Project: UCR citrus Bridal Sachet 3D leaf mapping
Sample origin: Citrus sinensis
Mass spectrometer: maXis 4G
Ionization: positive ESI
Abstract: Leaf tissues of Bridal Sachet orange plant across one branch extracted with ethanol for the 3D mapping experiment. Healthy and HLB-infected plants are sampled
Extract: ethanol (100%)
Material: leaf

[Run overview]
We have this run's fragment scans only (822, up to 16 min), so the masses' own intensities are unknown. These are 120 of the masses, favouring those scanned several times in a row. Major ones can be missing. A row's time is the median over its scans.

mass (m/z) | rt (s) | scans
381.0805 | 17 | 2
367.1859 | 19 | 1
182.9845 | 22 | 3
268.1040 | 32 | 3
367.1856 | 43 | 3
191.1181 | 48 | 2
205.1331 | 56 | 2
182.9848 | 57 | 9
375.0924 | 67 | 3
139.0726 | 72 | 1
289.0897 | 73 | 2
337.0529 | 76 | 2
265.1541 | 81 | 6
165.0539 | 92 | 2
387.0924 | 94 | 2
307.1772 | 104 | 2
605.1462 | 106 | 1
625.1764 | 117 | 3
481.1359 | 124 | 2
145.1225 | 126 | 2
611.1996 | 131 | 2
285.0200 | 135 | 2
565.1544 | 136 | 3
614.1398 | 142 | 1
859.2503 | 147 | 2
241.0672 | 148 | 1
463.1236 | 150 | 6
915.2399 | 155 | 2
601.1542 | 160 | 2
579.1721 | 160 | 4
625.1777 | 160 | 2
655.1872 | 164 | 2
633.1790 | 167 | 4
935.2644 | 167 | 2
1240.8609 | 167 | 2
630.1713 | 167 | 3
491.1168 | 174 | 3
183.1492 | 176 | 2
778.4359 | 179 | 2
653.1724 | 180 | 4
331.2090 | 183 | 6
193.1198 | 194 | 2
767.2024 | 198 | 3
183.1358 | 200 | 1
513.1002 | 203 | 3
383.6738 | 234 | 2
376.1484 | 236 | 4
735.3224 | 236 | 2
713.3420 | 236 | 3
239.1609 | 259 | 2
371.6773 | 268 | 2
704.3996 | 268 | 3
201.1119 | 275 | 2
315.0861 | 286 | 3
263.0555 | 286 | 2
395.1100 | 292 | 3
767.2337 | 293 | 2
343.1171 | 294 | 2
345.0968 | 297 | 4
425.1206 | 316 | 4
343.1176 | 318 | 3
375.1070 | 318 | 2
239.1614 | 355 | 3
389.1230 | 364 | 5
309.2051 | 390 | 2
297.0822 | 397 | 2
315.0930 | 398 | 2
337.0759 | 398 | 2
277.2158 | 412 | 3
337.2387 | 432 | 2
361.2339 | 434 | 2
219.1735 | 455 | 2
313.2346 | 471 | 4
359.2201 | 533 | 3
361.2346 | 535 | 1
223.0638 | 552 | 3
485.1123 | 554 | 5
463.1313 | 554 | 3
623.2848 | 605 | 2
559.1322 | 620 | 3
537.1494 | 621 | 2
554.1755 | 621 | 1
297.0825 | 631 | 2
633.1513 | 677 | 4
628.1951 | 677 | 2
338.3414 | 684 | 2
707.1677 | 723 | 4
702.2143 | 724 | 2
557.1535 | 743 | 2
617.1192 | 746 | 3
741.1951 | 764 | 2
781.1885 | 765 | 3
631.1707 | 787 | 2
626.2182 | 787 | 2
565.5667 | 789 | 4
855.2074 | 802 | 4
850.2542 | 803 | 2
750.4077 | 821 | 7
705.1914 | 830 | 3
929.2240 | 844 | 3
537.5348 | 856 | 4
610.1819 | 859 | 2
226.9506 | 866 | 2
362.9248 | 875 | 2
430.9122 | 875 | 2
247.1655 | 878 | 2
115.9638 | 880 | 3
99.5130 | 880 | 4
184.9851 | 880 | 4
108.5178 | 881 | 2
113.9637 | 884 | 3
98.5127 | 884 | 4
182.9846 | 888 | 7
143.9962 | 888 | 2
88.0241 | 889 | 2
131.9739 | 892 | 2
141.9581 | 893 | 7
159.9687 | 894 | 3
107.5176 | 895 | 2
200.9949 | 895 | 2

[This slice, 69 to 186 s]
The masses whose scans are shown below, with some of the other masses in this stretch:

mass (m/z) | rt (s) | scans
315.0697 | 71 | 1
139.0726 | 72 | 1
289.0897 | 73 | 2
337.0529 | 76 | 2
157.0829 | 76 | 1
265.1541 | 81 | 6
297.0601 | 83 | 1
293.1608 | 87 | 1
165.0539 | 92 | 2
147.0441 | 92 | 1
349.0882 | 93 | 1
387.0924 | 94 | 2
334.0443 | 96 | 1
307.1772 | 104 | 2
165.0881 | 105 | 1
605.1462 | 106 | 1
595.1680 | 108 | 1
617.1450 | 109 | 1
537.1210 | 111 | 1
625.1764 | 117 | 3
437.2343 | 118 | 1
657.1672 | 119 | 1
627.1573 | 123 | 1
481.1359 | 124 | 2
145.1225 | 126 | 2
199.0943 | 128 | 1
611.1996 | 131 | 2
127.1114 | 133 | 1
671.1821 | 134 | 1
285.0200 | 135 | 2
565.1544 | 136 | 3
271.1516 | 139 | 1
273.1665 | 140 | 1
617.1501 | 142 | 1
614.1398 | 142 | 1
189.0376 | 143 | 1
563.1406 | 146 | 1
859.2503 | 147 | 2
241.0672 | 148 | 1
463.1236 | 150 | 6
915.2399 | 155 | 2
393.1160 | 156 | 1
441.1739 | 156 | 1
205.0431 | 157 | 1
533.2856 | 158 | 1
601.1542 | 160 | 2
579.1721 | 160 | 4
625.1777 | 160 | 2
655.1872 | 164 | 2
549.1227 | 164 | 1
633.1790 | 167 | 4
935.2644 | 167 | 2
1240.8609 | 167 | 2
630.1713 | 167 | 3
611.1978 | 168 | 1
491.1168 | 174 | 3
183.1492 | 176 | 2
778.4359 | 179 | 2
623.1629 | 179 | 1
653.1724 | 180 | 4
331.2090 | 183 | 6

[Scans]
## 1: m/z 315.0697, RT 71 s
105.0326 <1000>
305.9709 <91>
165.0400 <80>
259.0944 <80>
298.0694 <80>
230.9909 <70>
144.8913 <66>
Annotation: The ion is C13H15O9+. Another ion of the same compound would help confirm this.
Peak assignments:
- 105.0326 C7H5O+
- 165.0400 C5H9O6+

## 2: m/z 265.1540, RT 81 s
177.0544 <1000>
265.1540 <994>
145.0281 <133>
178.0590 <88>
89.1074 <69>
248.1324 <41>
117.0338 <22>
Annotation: [M+H]+ of C14H20N2O3: Feruloylputrescine, COc1cc(C=CC(=O)NCCCCN)ccc1O. Likely class: Cinnamic acids and derivatives.
Ranked candidates for C14H20N2O3 [M+H]+:
- Feruloylputrescine, COc1cc(C=CC(=O)NCCCCN)ccc1O: 0.99
- none of these: 0.01
Peak assignments:
- 89.1074 C4H13N2+
- 145.0281 C9H5O2+
- 177.0544 C10H9O3+ feruloyl acylium
- 265.1540 precursor

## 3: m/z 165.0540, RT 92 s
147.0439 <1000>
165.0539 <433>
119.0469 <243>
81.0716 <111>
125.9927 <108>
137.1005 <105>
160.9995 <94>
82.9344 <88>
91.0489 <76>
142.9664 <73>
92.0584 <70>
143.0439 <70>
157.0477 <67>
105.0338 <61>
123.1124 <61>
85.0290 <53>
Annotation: The ion is C9H9O3+.
Peak assignments:
- 85.0290 C4H5O2+
- 105.0338 C7H5O+
- 147.0439 C9H7O2+
- 165.0539 precursor

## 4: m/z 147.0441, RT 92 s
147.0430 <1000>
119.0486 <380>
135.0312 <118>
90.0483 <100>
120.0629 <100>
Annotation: The ion is C9H7O2+.
Peak assignments:
- 119.0486 C8H7O+
- 147.0430 precursor

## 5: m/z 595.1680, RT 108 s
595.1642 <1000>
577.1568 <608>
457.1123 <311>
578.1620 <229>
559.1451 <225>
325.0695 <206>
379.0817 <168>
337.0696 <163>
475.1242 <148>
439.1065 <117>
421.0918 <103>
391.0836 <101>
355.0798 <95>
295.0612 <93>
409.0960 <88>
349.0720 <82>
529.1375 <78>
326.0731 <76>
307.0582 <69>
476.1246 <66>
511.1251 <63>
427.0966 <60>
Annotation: C27H30O15, seen as [M+H]+. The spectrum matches Vicenin 2, O=c1cc(-c2ccc(O)cc2)oc2c(C3OC(CO)C(O)C(O)C3O)c(O)c(C3OC(CO)C(O)C(O)C3O)c(O)c12 (MSI level 2). (Flavonoids).
Peak assignments:
- 295.0612 C17H11O5+
- 307.0582 C18H11O5+
- 325.0695 C18H13O6+
- 337.0696 C19H13O6+
- 349.0720 C13H17O11+
- 355.0798 C19H15O7+
- 391.0836 C15H19O12+
- 409.0960 C15H21O13+
- 427.0966 C22H19O9+
- 439.1065 C16H23O14+
- 457.1123 C23H21O10+
- 475.1242 C23H23O11+
- 511.1251 C26H23O11+
- 559.1451 C27H27O13+
- 577.1568 C27H29O14+
- 595.1642 precursor

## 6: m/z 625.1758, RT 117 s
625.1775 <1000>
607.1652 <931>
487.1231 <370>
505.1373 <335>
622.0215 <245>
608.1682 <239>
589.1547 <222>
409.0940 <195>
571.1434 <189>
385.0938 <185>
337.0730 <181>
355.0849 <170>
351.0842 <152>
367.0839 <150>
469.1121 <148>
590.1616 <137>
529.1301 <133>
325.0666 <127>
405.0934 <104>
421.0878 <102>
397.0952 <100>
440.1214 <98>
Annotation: The ion is C28H33O16+.
Peak assignments:
- 337.0730 C12H17O11+
- 351.0842 C20H15O6+
- 355.0849 C12H19O12+
- 367.0839 C13H19O12+
- 397.0952 C14H21O13+
- 409.0940 C15H21O13+
- 529.1301 C26H25O12+
- 571.1434 C28H27O13+
- 589.1547 C28H29O14+
- 607.1652 C28H31O15+
- 625.1775 precursor

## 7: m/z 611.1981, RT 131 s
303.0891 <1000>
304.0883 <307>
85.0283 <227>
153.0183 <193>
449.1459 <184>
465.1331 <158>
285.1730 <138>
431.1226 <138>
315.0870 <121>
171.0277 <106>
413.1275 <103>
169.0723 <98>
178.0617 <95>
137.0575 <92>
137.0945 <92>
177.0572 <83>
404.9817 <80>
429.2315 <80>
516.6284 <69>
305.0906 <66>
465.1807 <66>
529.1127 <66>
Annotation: [M+H]+ of C28H34O15: Hesperidin, COc1ccc(C2CC(=O)c3c(O)cc(OC4OC(COC5OC(C)C(O)C(O)C5O)C(O)C(O)C4O)cc3O2)cc1O, or an isomer much like it.
Ranked candidates for C28H34O15 [M+H]+:
- Hesperidin, COc1ccc(C2CC(=O)c3c(O)cc(OC4OC(COC5OC(C)C(O)C(O)C5O)C(O)C(O)C4O)cc3O2)cc1O: 0.28
- Neohesperidin, COc1ccc(C2CC(=O)c3c(O)cc(OC4OC(CO)C(O)C(O)C4OC4OC(C)C(O)C(O)C4O)cc3O2)cc1O: 0.07
- Clematin, COc1cc(C2CC(=O)c3c(O)cc(OC4OC(COC5OC(C)C(O)C(O)C5O)C(O)C(O)C4O)cc3O2)ccc1O: 0.04
- COc1ccc(C=CC(=O)c2c(O)cc(OC3OC(CO)C(O)C(O)C3OC3OC(C)C(O)C(O)C3O)cc2O)cc1O: 0.04
- none of these: 0.57
Peak assignments:
- 85.0283 C4H5O2+
- 137.0945 C9H13O+
- 153.0183 C7H5O4+
- 171.0277 C7H7O5+
- 303.0891 C9H19O11+
- 315.0870 C17H15O6+
- 413.1275 C15H25O13+
- 465.1331 C22H25O11+
- 529.1127 C22H25O15+

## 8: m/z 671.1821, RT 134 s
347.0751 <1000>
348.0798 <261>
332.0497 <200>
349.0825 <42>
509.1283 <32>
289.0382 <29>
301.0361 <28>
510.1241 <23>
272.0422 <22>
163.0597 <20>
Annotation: Likely formula C29H34O18 ([M+H]+, ion C29H35O18+).
Ranked candidates for C29H34O18 [M+H]+:
- COc1cc(-c2oc3cc(O)c(OC)c(O)c3c(=O)c2OC2OC(COC3OC(CO)C(O)C(O)C3O)C(O)C(O)C2O)ccc1O: 0.08
- Limocitrin 3-O-sophoroside, COc1cc(-c2oc3c(OC)c(O)cc(O)c3c(=O)c2OC2OC(CO)C(O)C(O)C2OC2OC(CO)C(O)C(O)C2O)ccc1O: 0.03
- COc1cc(-c2oc3c(OC)c(O)cc(O)c3c(=O)c2OC2OC(COC3OC(CO)C(O)C(O)C3O)C(O)C(O)C2O)ccc1O (in silico): 0.03
- none of these: 0.86
Peak assignments:
- 347.0751 C17H15O8+

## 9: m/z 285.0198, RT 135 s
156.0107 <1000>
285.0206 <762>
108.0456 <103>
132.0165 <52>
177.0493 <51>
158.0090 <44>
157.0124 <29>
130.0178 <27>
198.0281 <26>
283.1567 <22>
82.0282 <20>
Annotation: Likely Sulfachloropyridazine, Nc1ccc(S(=O)(=O)Nc2ccc(Cl)nn2)cc1 (C10H9ClN4O2S, [M+H]+). Likely class: Benzene and substituted derivatives.
Ranked candidates for C10H9ClN4O2S [M+H]+:
- Sulfachloropyridazine, Nc1ccc(S(=O)(=O)Nc2ccc(Cl)nn2)cc1: 0.86
- Sulfaclozine, Nc1ccc(S(=O)(=O)Nc2cncc(Cl)n2)cc1: 0.04
- none of these: 0.10
Peak assignments:
- 156.0107 C6H6NO2S+
- 285.0206 precursor

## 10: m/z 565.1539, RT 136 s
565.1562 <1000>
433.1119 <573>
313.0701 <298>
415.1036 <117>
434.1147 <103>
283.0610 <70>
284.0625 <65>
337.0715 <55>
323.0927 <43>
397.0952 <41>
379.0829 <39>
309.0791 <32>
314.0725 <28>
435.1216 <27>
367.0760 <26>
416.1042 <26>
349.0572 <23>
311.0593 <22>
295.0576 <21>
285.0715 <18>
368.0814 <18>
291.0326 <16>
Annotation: Likely formula C26H28O14 ([M+H]+, ion C26H29O14+).
Ranked candidates for C26H28O14 [M+H]+:
- Isovitexin 2''-O-arabinoside, O=c1cc(-c2ccc(O)cc2)oc2cc(O)c(C3OC(CO)C(O)C(O)C3OC3OCC(O)C(O)C3O)c(O)c12: 0.10
- O=c1cc(-c2ccc(O)cc2)oc2c(C3OC(CO)C(O)C(O)C3OC3OCC(O)C(O)C3O)c(O)cc(O)c12: 0.06
- O=c1cc(-c2ccc(O)cc2)oc2c(C3OC(CO)C(O)C(O)C3OC3OC(CO)C(O)C3O)c(O)cc(O)c12: 0.04
- none of these: 0.80
Peak assignments:
- 283.0610 C16H11O5+
- 309.0791 C11H17O10+
- 313.0701 C17H13O6+
- 323.0927 C19H15O5+
- 337.0715 C19H13O6+
- 379.0829 C14H19O12+
- 397.0952 C14H21O13+
- 433.1119 C21H21O10+
- 565.1562 precursor

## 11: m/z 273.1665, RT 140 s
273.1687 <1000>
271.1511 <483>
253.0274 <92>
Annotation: Ion formula probably C12H26NaO5+. Another ion of the same compound would help confirm this.

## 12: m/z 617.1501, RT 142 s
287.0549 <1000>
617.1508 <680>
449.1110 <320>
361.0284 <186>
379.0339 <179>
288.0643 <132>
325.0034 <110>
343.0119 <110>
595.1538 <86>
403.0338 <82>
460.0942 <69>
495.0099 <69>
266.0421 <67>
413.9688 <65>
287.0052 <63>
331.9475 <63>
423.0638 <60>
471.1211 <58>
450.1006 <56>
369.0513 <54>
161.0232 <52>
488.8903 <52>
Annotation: Ion formula probably C27H30NaO15+. A better scan would help confirm this.
Peak assignments:
- 161.0232 C9H5O3+
- 287.0549 C15H11O6+
- 325.0034 C9H9O13+
- 361.0284 C18H10NaO7+
- 423.0638 C20H16NaO9+
- 471.1211 C22H24NaO10+
- 617.1508 precursor

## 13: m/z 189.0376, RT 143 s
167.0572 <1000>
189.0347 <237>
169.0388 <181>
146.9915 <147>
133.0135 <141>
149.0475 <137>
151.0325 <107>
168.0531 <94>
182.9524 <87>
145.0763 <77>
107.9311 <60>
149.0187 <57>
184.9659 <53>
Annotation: Reads as siloxane background ion. A better scan would help confirm this.

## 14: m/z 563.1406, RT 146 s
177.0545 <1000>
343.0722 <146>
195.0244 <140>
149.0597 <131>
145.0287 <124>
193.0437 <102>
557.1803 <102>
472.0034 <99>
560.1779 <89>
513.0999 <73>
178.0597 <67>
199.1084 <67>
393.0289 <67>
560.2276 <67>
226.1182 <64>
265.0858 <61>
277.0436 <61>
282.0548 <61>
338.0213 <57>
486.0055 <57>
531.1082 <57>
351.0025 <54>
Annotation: Ion formula probably C26H27O14+. A better scan would help confirm this.
Ranked candidates for C26H26O14 [M+H]+:
- COc1cc(C=CC(=O)OC(C(=O)O)C(O)C(OC(=O)C=Cc2ccc(O)c(OC)c2)C(O)C(=O)O)ccc1O: 0.19
- COc1cc(C=CC(=O)OC(C(=O)O)C(O)C(O)C(OC(=O)C=Cc2ccc(O)c(OC)c2)C(=O)O)ccc1O (in silico): 0.06
- none of these: 0.75
Peak assignments:
- 145.0287 C9H5O2+
- 149.0597 C9H9O2+
- 177.0545 C10H9O3+
- 265.0858 C17H13O3+
- 393.0289 C13H13O14+
- 513.0999 C25H21O12+
- 531.1082 C25H23O13+

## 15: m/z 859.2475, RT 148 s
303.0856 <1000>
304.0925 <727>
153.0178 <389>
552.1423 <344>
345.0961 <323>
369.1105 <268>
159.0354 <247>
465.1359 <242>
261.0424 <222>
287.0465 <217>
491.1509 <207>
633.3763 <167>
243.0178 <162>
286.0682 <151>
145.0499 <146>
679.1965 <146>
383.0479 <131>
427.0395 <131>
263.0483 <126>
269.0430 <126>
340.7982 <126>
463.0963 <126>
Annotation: Ion formula probably C37H47O23+.
Peak assignments:
- 145.0499 C6H9O4+
- 153.0178 C7H5O4+
- 261.0424 C6H13O11+
- 269.0430 C15H9O5+
- 303.0856 C16H15O6+
- 345.0961 C18H17O7+
- 369.1105 C24H17O4+
- 491.1509 C24H27O11+

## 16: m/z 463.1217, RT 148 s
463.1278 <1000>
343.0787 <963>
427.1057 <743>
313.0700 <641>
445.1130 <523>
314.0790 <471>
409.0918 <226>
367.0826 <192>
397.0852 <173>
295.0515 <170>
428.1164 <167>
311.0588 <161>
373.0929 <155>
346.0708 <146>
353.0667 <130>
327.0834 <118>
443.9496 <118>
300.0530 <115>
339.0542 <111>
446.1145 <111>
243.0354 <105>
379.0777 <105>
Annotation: Mass differences fit H2O to 445.1130, 3 H2O to 409.0918. Tentative formulas, best first: C25H21FN2O4P+, score 0.09.

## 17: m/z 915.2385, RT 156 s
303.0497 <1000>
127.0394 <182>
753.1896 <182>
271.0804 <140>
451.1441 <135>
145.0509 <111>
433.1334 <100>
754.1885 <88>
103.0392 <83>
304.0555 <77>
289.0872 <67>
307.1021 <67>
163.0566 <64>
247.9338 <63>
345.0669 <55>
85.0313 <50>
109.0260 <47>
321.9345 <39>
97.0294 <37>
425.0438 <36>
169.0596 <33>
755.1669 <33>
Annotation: Likely formula C39H46O25 ([M+H]+, ion C39H47O25+).
Peak assignments:
- 103.0392 C4H7O3+
- 127.0394 C6H7O3+
- 271.0804 C12H15O7+
- 289.0872 C19H13O3+
- 303.0497 C15H11O7+
- 307.1021 C12H19O9+
- 433.1334 C18H25O12+

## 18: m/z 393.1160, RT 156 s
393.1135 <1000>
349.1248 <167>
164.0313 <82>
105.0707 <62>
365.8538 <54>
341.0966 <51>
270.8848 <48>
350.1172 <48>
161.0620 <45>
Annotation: Likely formula C17H22O9 ([M+Na]+, ion C17H22NaO9+). Another ion of the same compound would help confirm this.
Peak assignments:
- 105.0707 C8H9+
- 349.1248 C16H22NaO7+
- 393.1135 precursor

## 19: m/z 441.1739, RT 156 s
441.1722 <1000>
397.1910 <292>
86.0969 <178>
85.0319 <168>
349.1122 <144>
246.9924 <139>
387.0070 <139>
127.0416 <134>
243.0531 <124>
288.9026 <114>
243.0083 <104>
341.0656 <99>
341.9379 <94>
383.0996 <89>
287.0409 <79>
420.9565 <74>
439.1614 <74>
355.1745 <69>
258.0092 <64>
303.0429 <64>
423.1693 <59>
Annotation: Mass differences fit C3H2O3 to 355.1745.

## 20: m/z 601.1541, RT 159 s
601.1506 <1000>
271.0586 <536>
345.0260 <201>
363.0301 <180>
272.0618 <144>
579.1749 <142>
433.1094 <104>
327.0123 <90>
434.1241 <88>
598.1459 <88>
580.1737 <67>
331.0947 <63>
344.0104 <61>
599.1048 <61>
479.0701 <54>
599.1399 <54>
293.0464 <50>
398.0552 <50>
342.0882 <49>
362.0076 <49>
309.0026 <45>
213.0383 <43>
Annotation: Ion formula probably C27H30NaO14+. A better scan would help confirm this.
Ranked candidates for C27H30O14 [M+Na]+:
- CC1OC(OCC2OC(Oc3cc(O)c4c(=O)c(O)c(-c5ccccc5)oc4c3)C(O)C(O)C2O)C(O)C(O)C1O: 0.12
- CC1OC(OCC2OC(Oc3c(O)cc4oc(-c5ccccc5)cc(=O)c4c3O)C(O)C(O)C2O)C(O)C(O)C1O: 0.07
- CC1OC(OCC2OC(Oc3ccc4oc(-c5ccc(O)cc5)cc(=O)c4c3O)C(O)C(O)C2O)C(O)C(O)C1O: 0.06
- 7,3',4'-Trihydroxyflavone 7-rutinoside, CC1OC(OCC2OC(Oc3ccc4c(=O)cc(-c5ccc(O)c(O)c5)oc4c3)C(O)C(O)C2O)C(O)C(O)C1O: 0.04
- none of these: 0.71
Peak assignments:
- 213.0383 C9H9O6+
- 601.1506 precursor

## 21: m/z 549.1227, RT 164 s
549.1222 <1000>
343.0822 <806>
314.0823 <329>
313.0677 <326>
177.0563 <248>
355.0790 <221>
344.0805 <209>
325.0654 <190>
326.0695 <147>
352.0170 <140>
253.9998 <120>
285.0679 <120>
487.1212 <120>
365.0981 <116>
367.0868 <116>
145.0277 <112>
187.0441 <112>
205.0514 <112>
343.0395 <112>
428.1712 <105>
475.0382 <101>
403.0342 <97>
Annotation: The ion is C25H25O14+. A better scan would help confirm this.
Peak assignments:
- 145.0277 C9H5O2+
- 187.0441 C4H11O8+
- 313.0677 C17H13O6+
- 343.0822 C18H15O7+
- 355.0790 C19H15O7+
- 365.0981 C21H17O6+
- 367.0868 C13H19O12+
- 487.1212 C24H23O11+
- 549.1222 precursor

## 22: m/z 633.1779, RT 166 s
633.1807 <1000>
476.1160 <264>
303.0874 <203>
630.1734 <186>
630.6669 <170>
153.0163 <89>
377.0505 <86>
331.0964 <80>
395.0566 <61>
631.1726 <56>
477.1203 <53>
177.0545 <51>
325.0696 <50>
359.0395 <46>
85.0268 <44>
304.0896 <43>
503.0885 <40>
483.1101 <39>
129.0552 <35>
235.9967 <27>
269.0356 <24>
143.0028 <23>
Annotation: Likely COc1cc(C2CC(=O)c3c(O)cc(OC4OC(CO)C(O)C(O)C4OC4OC(C)C(O)C(O)C4O)cc3O2)ccc1O or a close isomer (C28H34O15, [M+Na]+).
Peak assignments:
- 129.0552 C6H9O3+
- 177.0545 C10H9O3+
- 303.0874 C16H15O6+
- 633.1807 precursor

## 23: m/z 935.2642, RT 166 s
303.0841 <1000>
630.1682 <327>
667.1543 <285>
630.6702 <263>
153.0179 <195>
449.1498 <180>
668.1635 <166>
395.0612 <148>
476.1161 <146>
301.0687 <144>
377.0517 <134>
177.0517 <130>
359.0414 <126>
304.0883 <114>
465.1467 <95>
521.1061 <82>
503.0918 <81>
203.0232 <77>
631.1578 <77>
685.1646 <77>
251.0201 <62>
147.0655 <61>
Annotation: Likely formula C39H50O26 ([M+H]+, ion C39H51O26+).
Peak assignments:
- 147.0655 C6H11O4+
- 153.0179 C7H5O4+
- 251.0201 C11H7O7+
- 301.0687 C16H13O6+
- 303.0841 C16H15O6+
- 395.0612 C17H15O11+

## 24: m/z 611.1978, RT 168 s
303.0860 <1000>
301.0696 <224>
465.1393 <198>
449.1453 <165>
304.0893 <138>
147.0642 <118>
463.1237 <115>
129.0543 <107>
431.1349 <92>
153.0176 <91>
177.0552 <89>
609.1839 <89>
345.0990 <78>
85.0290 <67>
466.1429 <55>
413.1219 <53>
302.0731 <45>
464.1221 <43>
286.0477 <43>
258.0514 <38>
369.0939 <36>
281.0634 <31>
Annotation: Appears at about the same time as scan 22, and together they fit one molecule, C28H34O15, as [M+Na]+ there and [M+H]+ here. Going by this scan only: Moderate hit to Hesperidin, COc1ccc(C2CC(=O)c3c(O)cc(OC4OC(COC5OC(C)C(O)C(O)C5O)C(O)C(O)C4O)cc3O2)cc1O; C28H34O15 as [M+H]+. The formula is firmer than the structure. Alternative with the same formula: Neohesperidin (COc1ccc(C2CC(=O)c3c(O)cc(OC4OC(CO)C(O)C(O)C4OC4OC(C)C(O)C(O)C4O)cc3O2)cc1O).
Peak assignments:
- 85.0290 C4H5O2+
- 129.0543 C6H9O3+
- 147.0642 C6H11O4+
- 153.0176 C7H5O4+
- 177.0552 C10H9O3+
- 303.0860 C16H15O6+
- 345.0990 C11H21O12+
- 369.0939 C20H17O7+
- 413.1219 C22H21O8+
- 431.1349 C22H23O9+
- 449.1453 C22H25O10+
- 465.1393 C22H25O11+

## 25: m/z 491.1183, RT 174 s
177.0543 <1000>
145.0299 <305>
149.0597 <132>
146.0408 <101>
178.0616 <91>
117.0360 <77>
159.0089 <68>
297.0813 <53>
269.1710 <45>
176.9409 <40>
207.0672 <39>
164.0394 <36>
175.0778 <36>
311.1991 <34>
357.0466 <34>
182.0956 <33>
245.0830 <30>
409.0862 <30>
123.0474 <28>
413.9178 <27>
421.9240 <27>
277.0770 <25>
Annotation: Ion formula probably C23H23O12+. A better scan would help confirm this.
Peak assignments:
- 149.0597 C9H9O2+
- 177.0543 C10H9O3+

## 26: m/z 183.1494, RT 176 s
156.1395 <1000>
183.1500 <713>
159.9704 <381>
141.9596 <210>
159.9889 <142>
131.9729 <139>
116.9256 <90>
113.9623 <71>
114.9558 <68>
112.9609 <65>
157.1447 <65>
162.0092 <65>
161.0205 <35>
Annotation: The ion is C10H19N2O+. A better scan would help confirm this.

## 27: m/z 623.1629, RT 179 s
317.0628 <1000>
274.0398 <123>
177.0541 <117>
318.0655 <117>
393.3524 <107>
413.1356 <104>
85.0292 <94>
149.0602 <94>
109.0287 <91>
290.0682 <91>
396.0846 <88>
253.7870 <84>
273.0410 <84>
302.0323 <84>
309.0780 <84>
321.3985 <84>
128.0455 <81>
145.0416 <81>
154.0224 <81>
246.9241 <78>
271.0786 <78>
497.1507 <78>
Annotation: Ion formula probably C28H31O16+.
Peak assignments:
- 85.0292 C4H5O2+
- 109.0287 C6H5O2+
- 149.0602 C9H9O2+
- 177.0541 C10H9O3+
- 271.0786 C12H15O7+
- 273.0410 C14H9O6+
- 309.0780 C11H17O10+
- 317.0628 C16H13O7+
- 413.1356 C26H21O5+

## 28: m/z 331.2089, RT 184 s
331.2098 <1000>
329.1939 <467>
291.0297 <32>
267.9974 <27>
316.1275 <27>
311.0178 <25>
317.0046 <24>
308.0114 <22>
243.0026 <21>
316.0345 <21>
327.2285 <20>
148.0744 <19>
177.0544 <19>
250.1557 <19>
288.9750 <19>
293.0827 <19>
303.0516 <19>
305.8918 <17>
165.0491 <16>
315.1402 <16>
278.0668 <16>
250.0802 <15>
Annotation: Ion formula probably C15H32NaO6+. Another ion of the same compound would help confirm this.

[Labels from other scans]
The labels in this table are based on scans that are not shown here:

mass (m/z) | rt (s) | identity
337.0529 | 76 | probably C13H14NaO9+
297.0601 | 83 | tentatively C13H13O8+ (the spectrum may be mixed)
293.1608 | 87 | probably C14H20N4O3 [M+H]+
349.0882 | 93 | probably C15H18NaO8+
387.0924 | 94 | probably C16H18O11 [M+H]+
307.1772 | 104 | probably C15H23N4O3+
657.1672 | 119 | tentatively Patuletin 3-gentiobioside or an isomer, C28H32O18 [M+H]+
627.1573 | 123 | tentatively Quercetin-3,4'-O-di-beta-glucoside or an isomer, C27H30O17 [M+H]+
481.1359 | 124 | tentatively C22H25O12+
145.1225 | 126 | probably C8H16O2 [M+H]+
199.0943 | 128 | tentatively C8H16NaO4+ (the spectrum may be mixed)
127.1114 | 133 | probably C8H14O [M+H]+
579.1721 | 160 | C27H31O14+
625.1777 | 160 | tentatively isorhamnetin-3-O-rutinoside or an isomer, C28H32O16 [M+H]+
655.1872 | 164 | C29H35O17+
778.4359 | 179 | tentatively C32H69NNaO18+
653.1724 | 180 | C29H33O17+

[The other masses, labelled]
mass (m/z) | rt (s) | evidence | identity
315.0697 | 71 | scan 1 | probably C13H15O9+
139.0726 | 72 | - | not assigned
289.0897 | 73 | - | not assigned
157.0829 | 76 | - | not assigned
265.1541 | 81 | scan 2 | Feruloylputrescine, C14H20N2O3 [M+H]+
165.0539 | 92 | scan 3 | C9H9O3+
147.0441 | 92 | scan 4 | C9H7O2+
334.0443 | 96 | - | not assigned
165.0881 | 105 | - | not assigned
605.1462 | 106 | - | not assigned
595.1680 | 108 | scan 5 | putatively Vicenin 2, C27H30O15 [M+H]+
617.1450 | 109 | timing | probably [M+Na]+ of the molecule that gives 595.1680 (putatively Vicenin 2)
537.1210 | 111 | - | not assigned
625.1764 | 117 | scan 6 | C28H33O16+
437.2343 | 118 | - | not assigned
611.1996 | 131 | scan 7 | Hesperidin or an isomer, C28H34O15 [M+H]+
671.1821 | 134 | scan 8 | probably C29H34O18 [M+H]+
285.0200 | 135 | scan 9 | likely Sulfachloropyridazine, C10H9ClN4O2S [M+H]+, often an added standard
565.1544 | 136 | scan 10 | probably C26H28O14 [M+H]+
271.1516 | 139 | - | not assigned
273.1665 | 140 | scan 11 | tentatively C12H26NaO5+
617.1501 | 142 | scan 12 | tentatively C27H30NaO15+
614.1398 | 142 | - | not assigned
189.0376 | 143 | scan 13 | probably a siloxane background ion
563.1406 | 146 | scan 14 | tentatively C26H27O14+
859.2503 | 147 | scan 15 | tentatively C37H47O23+
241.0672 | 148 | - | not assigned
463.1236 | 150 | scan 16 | not assigned
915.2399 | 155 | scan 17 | probably C39H46O25 [M+H]+
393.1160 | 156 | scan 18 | probably C17H22O9 [M+Na]+
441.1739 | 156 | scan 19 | not assigned
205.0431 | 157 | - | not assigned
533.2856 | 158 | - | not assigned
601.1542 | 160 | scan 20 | tentatively C27H30NaO14+
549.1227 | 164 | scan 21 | probably C25H25O14+
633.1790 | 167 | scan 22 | likely COc1cc(C2CC(=O)c3c(O)cc(OC4OC(CO)C(O)C(O)C4OC4OC(C)C(O)C(O)C4O)cc3O2)ccc1O or an isomer, C28H34O15 [M+Na]+
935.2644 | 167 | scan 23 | probably C39H50O26 [M+H]+
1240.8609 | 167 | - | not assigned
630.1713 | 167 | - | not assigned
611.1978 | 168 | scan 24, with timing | tentatively Hesperidin or an isomer, C28H34O15 [M+H]+, though it may just be [M+H]+ of the molecule that gives 633.1790 (C28H34O15)
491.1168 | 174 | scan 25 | tentatively C23H23O12+
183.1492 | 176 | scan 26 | probably C10H19N2O+
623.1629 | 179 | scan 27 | tentatively C28H31O16+
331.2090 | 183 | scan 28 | tentatively C15H32NaO6+

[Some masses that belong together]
- At 108 s, 2 masses probably come from one molecule, putatively Vicenin 2 (C27H30O15): 595.1680 [M+H]+ and 617.1450 [M+Na]+.